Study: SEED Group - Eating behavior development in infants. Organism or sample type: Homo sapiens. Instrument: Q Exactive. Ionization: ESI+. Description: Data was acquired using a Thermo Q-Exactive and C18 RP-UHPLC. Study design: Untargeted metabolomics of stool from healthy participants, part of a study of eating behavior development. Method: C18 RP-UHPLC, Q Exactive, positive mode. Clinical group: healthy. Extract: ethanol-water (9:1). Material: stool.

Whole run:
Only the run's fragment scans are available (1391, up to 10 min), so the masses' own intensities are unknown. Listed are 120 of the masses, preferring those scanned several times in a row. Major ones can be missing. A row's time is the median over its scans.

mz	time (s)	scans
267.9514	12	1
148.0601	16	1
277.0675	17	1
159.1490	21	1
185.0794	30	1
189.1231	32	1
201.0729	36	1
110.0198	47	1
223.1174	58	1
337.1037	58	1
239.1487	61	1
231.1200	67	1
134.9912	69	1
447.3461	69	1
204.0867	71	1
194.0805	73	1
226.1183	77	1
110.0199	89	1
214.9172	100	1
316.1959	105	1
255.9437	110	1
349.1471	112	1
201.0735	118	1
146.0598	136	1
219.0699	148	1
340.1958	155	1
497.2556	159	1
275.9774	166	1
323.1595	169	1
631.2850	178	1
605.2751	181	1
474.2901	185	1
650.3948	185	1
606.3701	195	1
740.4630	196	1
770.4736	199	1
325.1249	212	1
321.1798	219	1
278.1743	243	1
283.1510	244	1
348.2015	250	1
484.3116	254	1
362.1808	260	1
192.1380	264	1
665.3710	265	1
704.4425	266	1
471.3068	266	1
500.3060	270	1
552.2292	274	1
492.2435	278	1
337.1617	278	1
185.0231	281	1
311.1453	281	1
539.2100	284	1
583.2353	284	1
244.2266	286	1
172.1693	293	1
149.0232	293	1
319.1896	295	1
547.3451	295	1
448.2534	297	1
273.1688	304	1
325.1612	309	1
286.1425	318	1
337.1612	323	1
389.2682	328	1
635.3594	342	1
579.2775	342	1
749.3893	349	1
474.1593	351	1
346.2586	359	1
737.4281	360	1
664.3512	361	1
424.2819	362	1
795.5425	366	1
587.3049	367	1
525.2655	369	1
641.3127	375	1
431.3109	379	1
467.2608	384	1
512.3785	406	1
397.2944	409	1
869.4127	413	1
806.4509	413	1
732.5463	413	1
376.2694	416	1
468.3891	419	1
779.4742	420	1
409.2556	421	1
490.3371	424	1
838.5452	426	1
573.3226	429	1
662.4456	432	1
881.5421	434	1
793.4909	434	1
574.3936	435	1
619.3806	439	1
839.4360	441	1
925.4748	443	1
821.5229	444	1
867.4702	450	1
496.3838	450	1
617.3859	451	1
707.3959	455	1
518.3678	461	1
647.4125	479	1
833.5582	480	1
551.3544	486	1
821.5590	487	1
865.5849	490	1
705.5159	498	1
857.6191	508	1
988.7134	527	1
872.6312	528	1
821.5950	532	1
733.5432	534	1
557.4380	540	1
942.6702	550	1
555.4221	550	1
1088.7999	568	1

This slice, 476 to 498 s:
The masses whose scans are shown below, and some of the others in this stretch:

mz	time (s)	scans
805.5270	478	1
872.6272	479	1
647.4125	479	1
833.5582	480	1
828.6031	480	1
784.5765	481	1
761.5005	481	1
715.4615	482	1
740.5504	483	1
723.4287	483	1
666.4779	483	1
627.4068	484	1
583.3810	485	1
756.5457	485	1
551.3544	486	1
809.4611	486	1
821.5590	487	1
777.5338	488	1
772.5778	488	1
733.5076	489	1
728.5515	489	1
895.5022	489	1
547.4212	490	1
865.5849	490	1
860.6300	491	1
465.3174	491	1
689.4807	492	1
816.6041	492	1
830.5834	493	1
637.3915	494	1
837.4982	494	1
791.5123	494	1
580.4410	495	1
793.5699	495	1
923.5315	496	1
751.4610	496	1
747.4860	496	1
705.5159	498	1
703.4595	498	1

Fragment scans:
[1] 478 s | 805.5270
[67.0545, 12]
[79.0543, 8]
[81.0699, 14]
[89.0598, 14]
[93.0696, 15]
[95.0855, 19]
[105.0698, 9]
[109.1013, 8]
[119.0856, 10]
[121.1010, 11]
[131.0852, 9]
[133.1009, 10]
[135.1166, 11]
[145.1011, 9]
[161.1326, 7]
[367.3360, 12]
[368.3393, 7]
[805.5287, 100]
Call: Ion C40H78NaO14+, likely [M+Na]+ of C40H78O14; structure open. Another ion of the same compound would help confirm this.
Assigned peaks:
  805.5287 = C40H78NaO14+ (precursor)
  367.3360 = C27H43+
  161.1326 = C12H17+
  145.1011 = C11H13+
  135.1166 = C10H15+
  131.0852 = C10H11+
  121.1010 = C9H13+
  119.0856 = C9H11+
  109.1013 = C8H13+
  105.0698 = C8H9+
  95.0855 = C7H11+
  93.0696 = C7H9+
  89.0598 = C4H9O2+
  81.0699 = C6H9+
  79.0543 = C6H7+
  67.0545 = C5H7+

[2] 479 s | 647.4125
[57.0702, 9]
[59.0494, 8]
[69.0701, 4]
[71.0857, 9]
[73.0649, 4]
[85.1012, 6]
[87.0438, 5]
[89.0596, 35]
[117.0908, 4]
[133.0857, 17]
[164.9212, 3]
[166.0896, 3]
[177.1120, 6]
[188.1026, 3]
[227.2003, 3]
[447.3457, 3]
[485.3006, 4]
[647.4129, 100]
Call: Low-mass fragments fit 117.0908 C6H13O2+, 89.0596 C4H9O2+, 87.0438 C4H7O2+, 85.1012 C6H13+, 73.0649 C4H9O+, 71.0857 C5H11+, 69.0701 C5H9+, 59.0494 C3H7O+, 57.0702 C4H9+. Often a marker: 89.0596 (polyethylene glycol unit); isomers are possible.

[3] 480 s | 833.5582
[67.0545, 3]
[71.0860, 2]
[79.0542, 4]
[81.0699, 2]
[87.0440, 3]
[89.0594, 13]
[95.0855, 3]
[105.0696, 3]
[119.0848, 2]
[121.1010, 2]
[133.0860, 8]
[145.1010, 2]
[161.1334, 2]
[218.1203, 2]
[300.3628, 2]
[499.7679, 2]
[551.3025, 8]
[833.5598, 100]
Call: Ion C42H82NaO14+, likely [M+Na]+ of C42H82O14; structure open. Another ion of the same compound would help confirm this.
Assigned peaks:
  833.5598 = C42H82NaO14+ (precursor)
  551.3025 = C24H48NaO12+
  145.1010 = C11H13+
  121.1010 = C9H13+
  119.0848 = C9H11+
  105.0696 = C8H9+
  95.0855 = C7H11+
  89.0594 = C4H9O2+
  87.0440 = C4H7O2+
  81.0699 = C6H9+
  79.0542 = C6H7+
  71.0860 = C5H11+
  67.0545 = C5H7+

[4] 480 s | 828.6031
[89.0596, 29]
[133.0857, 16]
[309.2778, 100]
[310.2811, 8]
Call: Appears at about the same time as scan 3, and the two masses fit one molecule, C42H82O14, as [M+Na]+ there and [M+NH4]+ here. Tentatively CCCCCCCCC=CCCCCCCCC(=O)OCCOCCOCCOCCOCCOCCOCCOCCOCCOCCOCCOCCO or a related isomer (C42H82O14, [M+NH4]+).
Assigned peaks:
  309.2778 = C20H37O2+
  89.0596 = C4H9O2+

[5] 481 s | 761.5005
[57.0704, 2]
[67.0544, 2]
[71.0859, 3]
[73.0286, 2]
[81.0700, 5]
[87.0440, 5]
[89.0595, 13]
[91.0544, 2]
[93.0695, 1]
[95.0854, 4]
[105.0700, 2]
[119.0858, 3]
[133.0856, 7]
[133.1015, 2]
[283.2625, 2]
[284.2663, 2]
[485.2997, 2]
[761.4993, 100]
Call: Tentatively CCCCCCCCCCCC(=O)OCCOCCOCCOCCOCCOCCOCCOCCOCCOCCOC(=O)CCCCC or a related isomer (C38H74O13, [M+Na]+). Another ion of the same compound would help confirm this.
Assigned peaks:
  761.4993 = C38H74NaO13+ (precursor)
  283.2625 = C18H35O2+
  119.0858 = C9H11+
  105.0700 = C8H9+
  95.0854 = C7H11+
  93.0695 = C7H9+
  91.0544 = C7H7+
  89.0595 = C4H9O2+
  87.0440 = C4H7O2+
  81.0700 = C6H9+
  73.0286 = C3H5O2+
  71.0859 = C5H11+
  67.0544 = C5H7+
  57.0704 = C4H9+

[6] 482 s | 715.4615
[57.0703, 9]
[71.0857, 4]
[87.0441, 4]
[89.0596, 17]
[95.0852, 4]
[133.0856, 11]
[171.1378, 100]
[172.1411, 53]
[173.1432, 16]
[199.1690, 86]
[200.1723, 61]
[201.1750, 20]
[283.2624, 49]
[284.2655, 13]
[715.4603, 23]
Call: Low-mass fragments fit 171.1378 C10H19O2+, 89.0596 C4H9O2+, 57.0703 C4H9+. Often a marker: 89.0596 (polyethylene glycol unit); isomers are possible.

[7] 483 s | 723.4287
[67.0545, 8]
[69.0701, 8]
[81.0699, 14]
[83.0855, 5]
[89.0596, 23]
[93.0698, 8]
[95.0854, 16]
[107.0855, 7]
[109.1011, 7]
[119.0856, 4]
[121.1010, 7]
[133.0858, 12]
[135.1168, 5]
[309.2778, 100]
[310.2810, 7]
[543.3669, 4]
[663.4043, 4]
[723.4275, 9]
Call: Best ion formula, uncertain: C39H63O12+. This scan alone may not settle the call.
Assigned peaks:
  723.4275 = C39H63O12+ (precursor)
  543.3669 = C33H51O6+
  309.2778 = C20H37O2+
  135.1168 = C10H15+
  121.1010 = C9H13+
  119.0856 = C9H11+
  109.1011 = C8H13+
  107.0855 = C8H11+
  95.0854 = C7H11+
  93.0698 = C7H9+
  89.0596 = C4H9O2+
  83.0855 = C6H11+
  81.0699 = C6H9+
  69.0701 = C5H9+
  67.0545 = C5H7+

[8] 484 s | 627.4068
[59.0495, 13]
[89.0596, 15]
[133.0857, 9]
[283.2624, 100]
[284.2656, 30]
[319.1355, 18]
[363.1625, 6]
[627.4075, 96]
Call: Best ion formula, uncertain: C32H60NaO10+.
Structure candidates for C32H60O10 [M+Na]+, most likely first:
  Tween 80, CCCCCCCCC=CCCCCCCCC(=O)OCCOCC(OCCO)C1OCC(OCCO)C1OCCO, p=0.14
  CCCCCCCCC=CCCCCCCCC(=O)OCCOCCOCCOCCOCCOCCOCC(=O)O (in silico), p=0.03
  something else, p=0.83
Assigned peaks:
  627.4075 = C32H60NaO10+ (precursor)
  363.1625 = C14H28NaO9+
  319.1355 = C12H24NaO8+
  283.2624 = C18H35O2+
  89.0596 = C4H9O2+
  59.0495 = C3H7O+

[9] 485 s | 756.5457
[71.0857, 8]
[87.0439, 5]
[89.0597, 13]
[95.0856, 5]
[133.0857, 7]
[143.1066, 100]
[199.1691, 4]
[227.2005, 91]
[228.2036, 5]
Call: Appears at about the same time as scan 5, and the two masses fit one molecule, C38H74O13, as [M+Na]+ there and [M+NH4]+ here. Likely CCCCCCCCCCCC(=O)OCCOCCOCCOCCOCCOCCOCCOCCOCCOCCOC(=O)CCCCC or a close isomer (C38H74O13, [M+NH4]+). Class: Glycerolipids.
Assigned peaks:
  227.2005 = C14H27O2+
  199.1691 = C12H23O2+
  143.1066 = C8H15O2+
  95.0856 = C7H11+
  89.0597 = C4H9O2+
  87.0439 = C4H7O2+
  71.0857 = C5H11+

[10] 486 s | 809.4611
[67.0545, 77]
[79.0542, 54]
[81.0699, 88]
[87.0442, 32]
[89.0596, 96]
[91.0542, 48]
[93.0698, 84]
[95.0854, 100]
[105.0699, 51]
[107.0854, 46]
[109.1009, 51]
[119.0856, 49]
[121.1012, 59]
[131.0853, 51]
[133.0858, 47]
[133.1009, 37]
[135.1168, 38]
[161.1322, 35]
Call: Low-mass fragments fit 161.1322 C12H17+, 135.1168 C10H15+, 131.0853 C10H11+, 121.1012 C9H13+, 119.0856 C9H11+, 109.1009 C8H13+, 107.0854 C8H11+, 105.0699 C8H9+, 95.0854 C7H11+, 93.0698 C7H9+, 91.0542 C7H7+, 89.0596 C4H9O2+, 87.0442 C4H7O2+, 81.0699 C6H9+, 79.0542 C6H7+, 67.0545 C5H7+. Often a marker: 91.0542 (benzyl or tropylium), 89.0596 (polyethylene glycol unit); isomers are possible.

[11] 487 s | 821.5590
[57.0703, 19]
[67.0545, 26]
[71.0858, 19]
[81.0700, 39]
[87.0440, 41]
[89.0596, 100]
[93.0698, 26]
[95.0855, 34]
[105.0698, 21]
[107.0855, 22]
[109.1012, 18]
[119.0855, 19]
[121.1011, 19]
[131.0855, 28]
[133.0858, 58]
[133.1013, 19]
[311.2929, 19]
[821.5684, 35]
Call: Best ion formula, uncertain: C41H82NaO14+. Another ion of the same compound would help confirm this.
Assigned peaks:
  821.5684 = C41H82NaO14+ (precursor)
  311.2929 = C20H39O2+
  131.0855 = C10H11+
  121.1011 = C9H13+
  119.0855 = C9H11+
  109.1012 = C8H13+
  107.0855 = C8H11+
  105.0698 = C8H9+
  95.0855 = C7H11+
  93.0698 = C7H9+
  89.0596 = C4H9O2+
  87.0440 = C4H7O2+
  81.0700 = C6H9+
  71.0858 = C5H11+
  67.0545 = C5H7+
  57.0703 = C4H9+

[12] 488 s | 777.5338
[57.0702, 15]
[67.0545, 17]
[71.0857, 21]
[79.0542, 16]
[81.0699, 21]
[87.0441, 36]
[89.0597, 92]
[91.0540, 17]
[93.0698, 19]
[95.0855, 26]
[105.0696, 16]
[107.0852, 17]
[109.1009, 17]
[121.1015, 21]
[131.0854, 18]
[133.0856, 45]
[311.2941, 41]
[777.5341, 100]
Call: Ion C39H78NaO13+, likely [M+Na]+ of C39H78O13; structure open. Another ion of the same compound would help confirm this.
Assigned peaks:
  777.5341 = C39H78NaO13+ (precursor)
  311.2941 = C20H39O2+
  131.0854 = C10H11+
  121.1015 = C9H13+
  109.1009 = C8H13+
  107.0852 = C8H11+
  105.0696 = C8H9+
  95.0855 = C7H11+
  93.0698 = C7H9+
  91.0540 = C7H7+
  89.0597 = C4H9O2+
  87.0441 = C4H7O2+
  81.0699 = C6H9+
  79.0542 = C6H7+
  71.0857 = C5H11+
  67.0545 = C5H7+
  57.0702 = C4H9+

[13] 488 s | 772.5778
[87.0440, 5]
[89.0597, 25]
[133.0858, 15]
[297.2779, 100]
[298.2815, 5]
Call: Elutes with scan 12, and the two masses fit one molecule, C39H78O13, as [M+Na]+ there and [M+NH4]+ here. That would make the ion C39H82NO13+.
Structure candidates for C39H78O13 [M+NH4]+, most likely first:
  CCCCCCCCCCCCCCCCC(=O)OCCOCCOCCOCCOCCOCCOCCOCCOCCOCCOCCO (in silico), p=0.19
  something else, p=0.81
Assigned peaks:
  297.2779 = C19H37O2+
  89.0597 = C4H9O2+
  87.0440 = C4H7O2+

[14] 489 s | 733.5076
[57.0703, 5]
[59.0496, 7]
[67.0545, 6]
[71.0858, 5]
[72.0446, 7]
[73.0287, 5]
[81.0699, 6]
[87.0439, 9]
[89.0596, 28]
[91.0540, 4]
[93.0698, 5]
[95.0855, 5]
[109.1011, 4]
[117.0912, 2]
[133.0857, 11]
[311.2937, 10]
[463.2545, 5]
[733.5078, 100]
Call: Ion C37H74NaO12+, likely [M+Na]+ of C37H74O12; structure open. Another ion of the same compound would help confirm this.
Assigned peaks:
  733.5078 = C37H74NaO12+ (precursor)
  311.2937 = C20H39O2+
  117.0912 = C6H13O2+
  109.1011 = C8H13+
  95.0855 = C7H11+
  93.0698 = C7H9+
  91.0540 = C7H7+
  89.0596 = C4H9O2+
  87.0439 = C4H7O2+
  81.0699 = C6H9+
  73.0287 = C3H5O2+
  71.0858 = C5H11+
  67.0545 = C5H7+
  59.0496 = C3H7O+
  57.0703 = C4H9+

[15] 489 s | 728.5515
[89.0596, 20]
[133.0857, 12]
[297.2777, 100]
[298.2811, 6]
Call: Appears at about the same time as scan 14, and the two masses fit one molecule, C37H74O12, as [M+Na]+ there and [M+NH4]+ here. So this ion is probably C37H78NO12+.
Structure candidates for C37H74O12 [M+NH4]+, most likely first:
  CCCCCCCCCCCCCCCCC(=O)OCCOCCOCCOCCOCCOCCOCCOCCOCCOCCO (in silico), p=0.19
  something else, p=0.81
Assigned peaks:
  297.2777 = C19H37O2+
  89.0596 = C4H9O2+

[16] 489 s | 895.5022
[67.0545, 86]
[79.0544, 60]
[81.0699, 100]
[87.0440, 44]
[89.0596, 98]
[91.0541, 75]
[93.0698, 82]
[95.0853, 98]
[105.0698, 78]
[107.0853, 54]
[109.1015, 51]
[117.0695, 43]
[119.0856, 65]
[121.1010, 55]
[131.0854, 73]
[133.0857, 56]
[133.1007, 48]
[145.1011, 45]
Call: Low-mass fragments fit 145.1011 C11H13+, 131.0854 C10H11+, 121.1010 C9H13+, 119.0856 C9H11+, 117.0695 C9H9+, 109.1015 C8H13+, 107.0853 C8H11+, 105.0698 C8H9+, 95.0853 C7H11+, 93.0698 C7H9+, 91.0541 C7H7+, 89.0596 C4H9O2+, 87.0440 C4H7O2+, 81.0699 C6H9+, 79.0544 C6H7+, 67.0545 C5H7+. Often a marker: 91.0541 (benzyl or tropylium), 89.0596 (polyethylene glycol unit); isomers are possible.

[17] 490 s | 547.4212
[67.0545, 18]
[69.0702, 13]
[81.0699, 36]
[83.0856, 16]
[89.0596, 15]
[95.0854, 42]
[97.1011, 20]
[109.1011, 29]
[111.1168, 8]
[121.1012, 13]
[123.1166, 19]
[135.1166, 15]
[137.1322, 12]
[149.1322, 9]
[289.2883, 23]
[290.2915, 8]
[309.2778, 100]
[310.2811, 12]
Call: Tentatively CCCCCCCCC=CCCCCCCCC(=O)OCCOCCOCCOCCOCCOCCO or a related isomer (C30H58O8, [M+H]+).
Assigned peaks:
  309.2778 = C20H37O2+
  289.2883 = C21H37+
  149.1322 = C11H17+
  137.1322 = C10H17+
  135.1166 = C10H15+
  123.1166 = C9H15+
  121.1012 = C9H13+
  111.1168 = C8H15+
  109.1011 = C8H13+
  97.1011 = C7H13+
  95.0854 = C7H11+
  83.0856 = C6H11+
  81.0699 = C6H9+
  69.0702 = C5H9+
  67.0545 = C5H7+

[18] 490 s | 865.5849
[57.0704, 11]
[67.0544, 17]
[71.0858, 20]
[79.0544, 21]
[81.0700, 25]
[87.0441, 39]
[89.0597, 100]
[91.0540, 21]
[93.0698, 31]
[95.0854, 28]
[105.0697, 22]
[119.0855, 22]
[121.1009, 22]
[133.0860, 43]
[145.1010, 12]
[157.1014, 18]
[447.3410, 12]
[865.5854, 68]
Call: Ion C43H86NaO15+, likely [M+Na]+ of C43H86O15; structure open. Another ion of the same compound would help confirm this.
Assigned peaks:
  865.5854 = C43H86NaO15+ (precursor)
  157.1014 = C12H13+
  145.1010 = C11H13+
  121.1009 = C9H13+
  119.0855 = C9H11+
  105.0697 = C8H9+
  95.0854 = C7H11+
  93.0698 = C7H9+
  91.0540 = C7H7+
  89.0597 = C4H9O2+
  87.0441 = C4H7O2+
  81.0700 = C6H9+
  79.0544 = C6H7+
  71.0858 = C5H11+
  67.0544 = C5H7+
  57.0704 = C4H9+

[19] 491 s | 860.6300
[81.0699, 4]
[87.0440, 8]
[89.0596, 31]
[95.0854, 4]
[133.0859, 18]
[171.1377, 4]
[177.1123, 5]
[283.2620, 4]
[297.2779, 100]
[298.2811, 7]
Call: Elutes with scan 18, and the two masses fit one molecule, C43H86O15, as [M+Na]+ there and [M+NH4]+ here. The ion is then C43H90NO15+.
Structure candidates for C43H86O15 [M+NH4]+, most likely first:
  CCCCCCCCCCCCCCCCC(=O)OCCOCCOCCOCCOCCOCCOCCOCCOCCOCCOCCOCCOCCO (in silico), p=0.18
  something else, p=0.82
Assigned peaks:
  297.2779 = C19H37O2+
  283.2620 = C18H35O2+
  177.1123 = C8H17O4+
  171.1377 = C10H19O2+
  95.0854 = C7H11+
  89.0596 = C4H9O2+
  87.0440 = C4H7O2+
  81.0699 = C6H9+

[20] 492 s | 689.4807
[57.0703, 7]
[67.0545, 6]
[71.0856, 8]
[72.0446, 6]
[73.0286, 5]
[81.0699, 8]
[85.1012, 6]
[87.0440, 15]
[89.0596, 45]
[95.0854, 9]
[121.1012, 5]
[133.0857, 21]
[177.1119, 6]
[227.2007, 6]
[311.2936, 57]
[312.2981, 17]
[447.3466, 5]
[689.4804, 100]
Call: Low-mass fragments fit 121.1012 C9H13+, 95.0854 C7H11+, 89.0596 C4H9O2+, 87.0440 C4H7O2+, 85.1012 C6H13+, 81.0699 C6H9+, 73.0286 C3H5O2+, 72.0446 C3H6NO+, 71.0856 C5H11+, 67.0545 C5H7+, 57.0703 C4H9+. Often a marker: 89.0596 (polyethylene glycol unit); isomers are possible.

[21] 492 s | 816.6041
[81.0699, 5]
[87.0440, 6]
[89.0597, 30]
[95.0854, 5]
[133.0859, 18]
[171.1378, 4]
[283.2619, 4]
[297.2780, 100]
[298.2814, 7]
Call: Ion C41H86NO14+, likely [M+NH4]+ of C41H82O14; structure open.
Structure candidates for C41H82O14 [M+NH4]+, most likely first:
  CCCCCCCCCCCCCCCCC(=O)OCCOCCOCCOCCOCCOCCOCCOCCOCCOCCOCCOCCO (in silico), p=0.13
  something else, p=0.87
Assigned peaks:
  297.2780 = C19H37O2+
  283.2619 = C18H35O2+
  171.1378 = C10H19O2+
  95.0854 = C7H11+
  89.0597 = C4H9O2+
  87.0440 = C4H7O2+
  81.0699 = C6H9+

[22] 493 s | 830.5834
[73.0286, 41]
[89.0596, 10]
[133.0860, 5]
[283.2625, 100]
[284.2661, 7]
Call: Low-mass fragments fit 89.0596 C4H9O2+, 73.0286 C3H5O2+.

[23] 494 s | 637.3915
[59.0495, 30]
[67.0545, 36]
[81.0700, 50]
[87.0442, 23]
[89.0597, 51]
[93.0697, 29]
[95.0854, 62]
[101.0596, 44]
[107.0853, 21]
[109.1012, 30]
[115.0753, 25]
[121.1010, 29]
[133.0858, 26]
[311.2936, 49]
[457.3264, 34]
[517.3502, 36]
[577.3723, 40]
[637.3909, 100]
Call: Best ion formula, uncertain: C33H58NaO10+.
Assigned peaks:
  637.3909 = C33H58NaO10+ (precursor)
  457.3264 = C27H46NaO4+
  311.2936 = C20H39O2+
  121.1010 = C9H13+
  115.0753 = C6H11O2+
  109.1012 = C8H13+
  107.0853 = C8H11+
  101.0596 = C5H9O2+
  95.0854 = C7H11+
  93.0697 = C7H9+
  89.0597 = C4H9O2+
  87.0442 = C4H7O2+
  81.0700 = C6H9+
  67.0545 = C5H7+
  59.0495 = C3H7O+

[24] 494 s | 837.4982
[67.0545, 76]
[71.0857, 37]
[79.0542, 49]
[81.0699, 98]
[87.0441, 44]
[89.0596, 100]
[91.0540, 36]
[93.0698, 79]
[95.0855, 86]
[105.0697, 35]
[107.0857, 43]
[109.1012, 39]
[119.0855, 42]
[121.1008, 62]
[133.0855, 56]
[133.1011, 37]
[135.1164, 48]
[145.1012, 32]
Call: Low-mass fragments fit 145.1012 C11H13+, 135.1164 C10H15+, 121.1008 C9H13+, 119.0855 C9H11+, 109.1012 C8H13+, 107.0857 C8H11+, 105.0697 C8H9+, 95.0855 C7H11+, 93.0698 C7H9+, 91.0540 C7H7+, 89.0596 C4H9O2+, 87.0441 C4H7O2+, 81.0699 C6H9+, 79.0542 C6H7+, 71.0857 C5H11+, 67.0545 C5H7+. Often a marker: 91.0540 (benzyl or tropylium), 89.0596 (polyethylene glycol unit); isomers are possible.

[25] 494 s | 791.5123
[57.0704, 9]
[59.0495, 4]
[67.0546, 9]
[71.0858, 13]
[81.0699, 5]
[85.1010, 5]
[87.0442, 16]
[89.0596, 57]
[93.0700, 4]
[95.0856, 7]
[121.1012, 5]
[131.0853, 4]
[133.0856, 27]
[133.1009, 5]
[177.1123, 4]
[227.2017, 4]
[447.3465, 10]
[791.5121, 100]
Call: Low-mass fragments fit 131.0853 C10H11+, 121.1012 C9H13+, 95.0856 C7H11+, 93.0700 C7H9+, 89.0596 C4H9O2+, 87.0442 C4H7O2+, 85.1010 C6H13+, 81.0699 C6H9+, 71.0858 C5H11+, 67.0546 C5H7+, 59.0495 C3H7O+, 57.0704 C4H9+. Often a marker: 89.0596 (polyethylene glycol unit); isomers are possible.

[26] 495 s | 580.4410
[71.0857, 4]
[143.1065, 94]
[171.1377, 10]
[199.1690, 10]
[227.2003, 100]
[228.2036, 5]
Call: Likely CCCCCCCCCCCC(=O)OCCOCCOCCOCCOCCOCCOC(=O)CCCCC or a close isomer (C30H58O9, [M+NH4]+). Class: Glycerolipids.
Assigned peaks:
  227.2003 = C14H27O2+
  199.1690 = C12H23O2+
  171.1377 = C10H19O2+
  143.1065 = C8H15O2+
  71.0857 = C5H11+

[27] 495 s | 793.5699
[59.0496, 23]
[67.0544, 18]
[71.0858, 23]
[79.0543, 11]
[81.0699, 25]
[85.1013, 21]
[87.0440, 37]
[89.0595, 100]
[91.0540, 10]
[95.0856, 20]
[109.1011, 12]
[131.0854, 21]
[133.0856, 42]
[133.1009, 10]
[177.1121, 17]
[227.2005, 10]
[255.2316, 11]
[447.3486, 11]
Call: Low-mass fragments fit 131.0854 C10H11+, 109.1011 C8H13+, 95.0856 C7H11+, 91.0540 C7H7+, 89.0595 C4H9O2+, 87.0440 C4H7O2+, 85.1013 C6H13+, 81.0699 C6H9+, 79.0543 C6H7+, 71.0858 C5H11+, 67.0544 C5H7+, 59.0496 C3H7O+. Often a marker: 89.0595 (polyethylene glycol unit); isomers are possible.

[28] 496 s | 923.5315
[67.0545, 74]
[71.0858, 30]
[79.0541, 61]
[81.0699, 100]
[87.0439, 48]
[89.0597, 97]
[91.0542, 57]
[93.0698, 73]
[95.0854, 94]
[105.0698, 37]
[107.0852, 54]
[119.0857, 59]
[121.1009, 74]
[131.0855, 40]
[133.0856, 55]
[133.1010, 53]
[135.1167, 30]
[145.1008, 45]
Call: Low-mass fragments fit 145.1008 C11H13+, 135.1167 C10H15+, 131.0855 C10H11+, 121.1009 C9H13+, 119.0857 C9H11+, 107.0852 C8H11+, 105.0698 C8H9+, 95.0854 C7H11+, 93.0698 C7H9+, 91.0542 C7H7+, 89.0597 C4H9O2+, 87.0439 C4H7O2+, 81.0699 C6H9+, 79.0541 C6H7+, 71.0858 C5H11+, 67.0545 C5H7+. Often a marker: 91.0542 (benzyl or tropylium), 89.0597 (polyethylene glycol unit); isomers are possible.

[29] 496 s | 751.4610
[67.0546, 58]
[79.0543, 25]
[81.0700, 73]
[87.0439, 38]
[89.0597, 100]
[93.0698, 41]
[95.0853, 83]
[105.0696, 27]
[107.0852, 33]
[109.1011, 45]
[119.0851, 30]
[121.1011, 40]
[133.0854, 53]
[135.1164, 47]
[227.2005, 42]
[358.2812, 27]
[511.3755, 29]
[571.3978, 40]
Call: Best ion formula, uncertain: C41H67O12+. This scan alone may not settle the call.
Assigned peaks:
  571.3978 = C35H55O6+
  511.3755 = C33H51O4+
  227.2005 = C14H27O2+
  135.1164 = C10H15+
  121.1011 = C9H13+
  119.0851 = C9H11+
  109.1011 = C8H13+
  107.0852 = C8H11+
  105.0696 = C8H9+
  95.0853 = C7H11+
  93.0698 = C7H9+
  87.0439 = C4H7O2+
  81.0700 = C6H9+
  79.0543 = C6H7+
  67.0546 = C5H7+

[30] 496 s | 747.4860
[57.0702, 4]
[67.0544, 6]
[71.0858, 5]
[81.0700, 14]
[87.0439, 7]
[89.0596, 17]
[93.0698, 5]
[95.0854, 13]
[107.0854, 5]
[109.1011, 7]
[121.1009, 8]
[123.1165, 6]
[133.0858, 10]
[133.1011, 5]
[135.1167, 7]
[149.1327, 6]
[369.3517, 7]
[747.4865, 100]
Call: Tentative formulas, best first: C39H71O13+, score 0.30. Low-mass fragments fit 149.1327 C11H17+, 135.1167 C10H15+, 123.1165 C9H15+, 121.1009 C9H13+, 109.1011 C8H13+, 107.0854 C8H11+, 95.0854 C7H11+, 93.0698 C7H9+, 89.0596 C4H9O2+, 87.0439 C4H7O2+, 81.0700 C6H9+, 71.0858 C5H11+, 67.0544 C5H7+, 57.0702 C4H9+. Often a marker: 89.0596 (polyethylene glycol unit); isomers are possible.

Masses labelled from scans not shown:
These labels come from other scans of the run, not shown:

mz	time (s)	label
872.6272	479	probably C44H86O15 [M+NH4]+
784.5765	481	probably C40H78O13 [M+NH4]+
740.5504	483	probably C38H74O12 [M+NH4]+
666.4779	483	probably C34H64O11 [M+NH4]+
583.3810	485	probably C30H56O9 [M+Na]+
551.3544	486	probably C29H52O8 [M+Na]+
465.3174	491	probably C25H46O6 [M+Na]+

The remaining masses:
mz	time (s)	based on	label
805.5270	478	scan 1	probably C40H78O14 [M+Na]+
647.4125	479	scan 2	not assigned
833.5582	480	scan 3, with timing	probably [M+Na]+ of the molecule that gives 828.6031 (C42H82O14), usually a lab contaminant
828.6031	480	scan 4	tentatively CCCCCCCCC=CCCCCCCCC(=O)OCCOCCOCCOCCOCCOCCOCCOCCOCCOCCOCCOCCO or an isomer, C42H82O14 [M+NH4]+, usually a lab contaminant
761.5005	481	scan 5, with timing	probably [M+Na]+ of the molecule that gives 756.5457 (C38H74O13), usually a lab contaminant
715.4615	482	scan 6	not assigned
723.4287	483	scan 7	tentatively C39H63O12+
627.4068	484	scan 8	tentatively C32H60NaO10+
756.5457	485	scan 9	likely CCCCCCCCCCCC(=O)OCCOCCOCCOCCOCCOCCOCCOCCOCCOCCOC(=O)CCCCC or an isomer, C38H74O13 [M+NH4]+, usually a lab contaminant
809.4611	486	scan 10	not assigned
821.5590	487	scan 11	tentatively C41H82NaO14+
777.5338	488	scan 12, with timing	probably [M+Na]+ of the molecule that gives 772.5778 (C39H78O13)
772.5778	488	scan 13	probably C39H78O13 [M+NH4]+
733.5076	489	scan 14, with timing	probably [M+Na]+ of the molecule that gives 728.5515 (C37H74O12)
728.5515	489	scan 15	probably C37H74O12 [M+NH4]+
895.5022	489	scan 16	not assigned
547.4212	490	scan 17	tentatively CCCCCCCCC=CCCCCCCCC(=O)OCCOCCOCCOCCOCCOCCO or an isomer, C30H58O8 [M+H]+, usually a lab contaminant
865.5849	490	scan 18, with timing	probably [M+Na]+ of the molecule that gives 860.6300 (C43H86O15)
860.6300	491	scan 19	probably C43H86O15 [M+NH4]+
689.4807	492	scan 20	not assigned
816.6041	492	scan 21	probably C41H82O14 [M+NH4]+
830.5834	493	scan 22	not assigned
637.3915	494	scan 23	tentatively C33H58NaO10+
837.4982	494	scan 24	not assigned
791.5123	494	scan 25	not assigned
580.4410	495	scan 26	likely CCCCCCCCCCCC(=O)OCCOCCOCCOCCOCCOCCOC(=O)CCCCC or an isomer, C30H58O9 [M+NH4]+, usually a lab contaminant
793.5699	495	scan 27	not assigned
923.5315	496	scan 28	not assigned
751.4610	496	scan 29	tentatively C41H67O12+
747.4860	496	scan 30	not assigned
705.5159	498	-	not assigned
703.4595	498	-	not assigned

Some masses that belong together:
- At 480 s, 2 masses probably come from one molecule, tentatively CCCCCCCCC=CCCCCCCCC(=O)OCCOCCOCCOCCOCCOCCOCCOCCOCCOCCOCCOCCO or an isomer (C42H82O14), usually a lab contaminant: 828.6031 [M+NH4]+ and 833.5582 [M+Na]+.
- At 485 s, 2 masses probably come from one molecule, likely CCCCCCCCCCCC(=O)OCCOCCOCCOCCOCCOCCOCCOCCOCCOCCOC(=O)CCCCC or an isomer (C38H74O13), usually a lab contaminant: 756.5457 [M+NH4]+ and 761.5005 [M+Na]+.
- At 488 s, 2 masses probably come from one molecule, C39H78O13: 772.5778 [M+NH4]+ and 777.5338 [M+Na]+.
- At 489 s, 2 masses probably come from one molecule, C37H74O12: 728.5515 [M+NH4]+ and 733.5076 [M+Na]+.
- At 491 s, 2 masses probably come from one molecule, C43H86O15: 860.6300 [M+NH4]+ and 865.5849 [M+Na]+.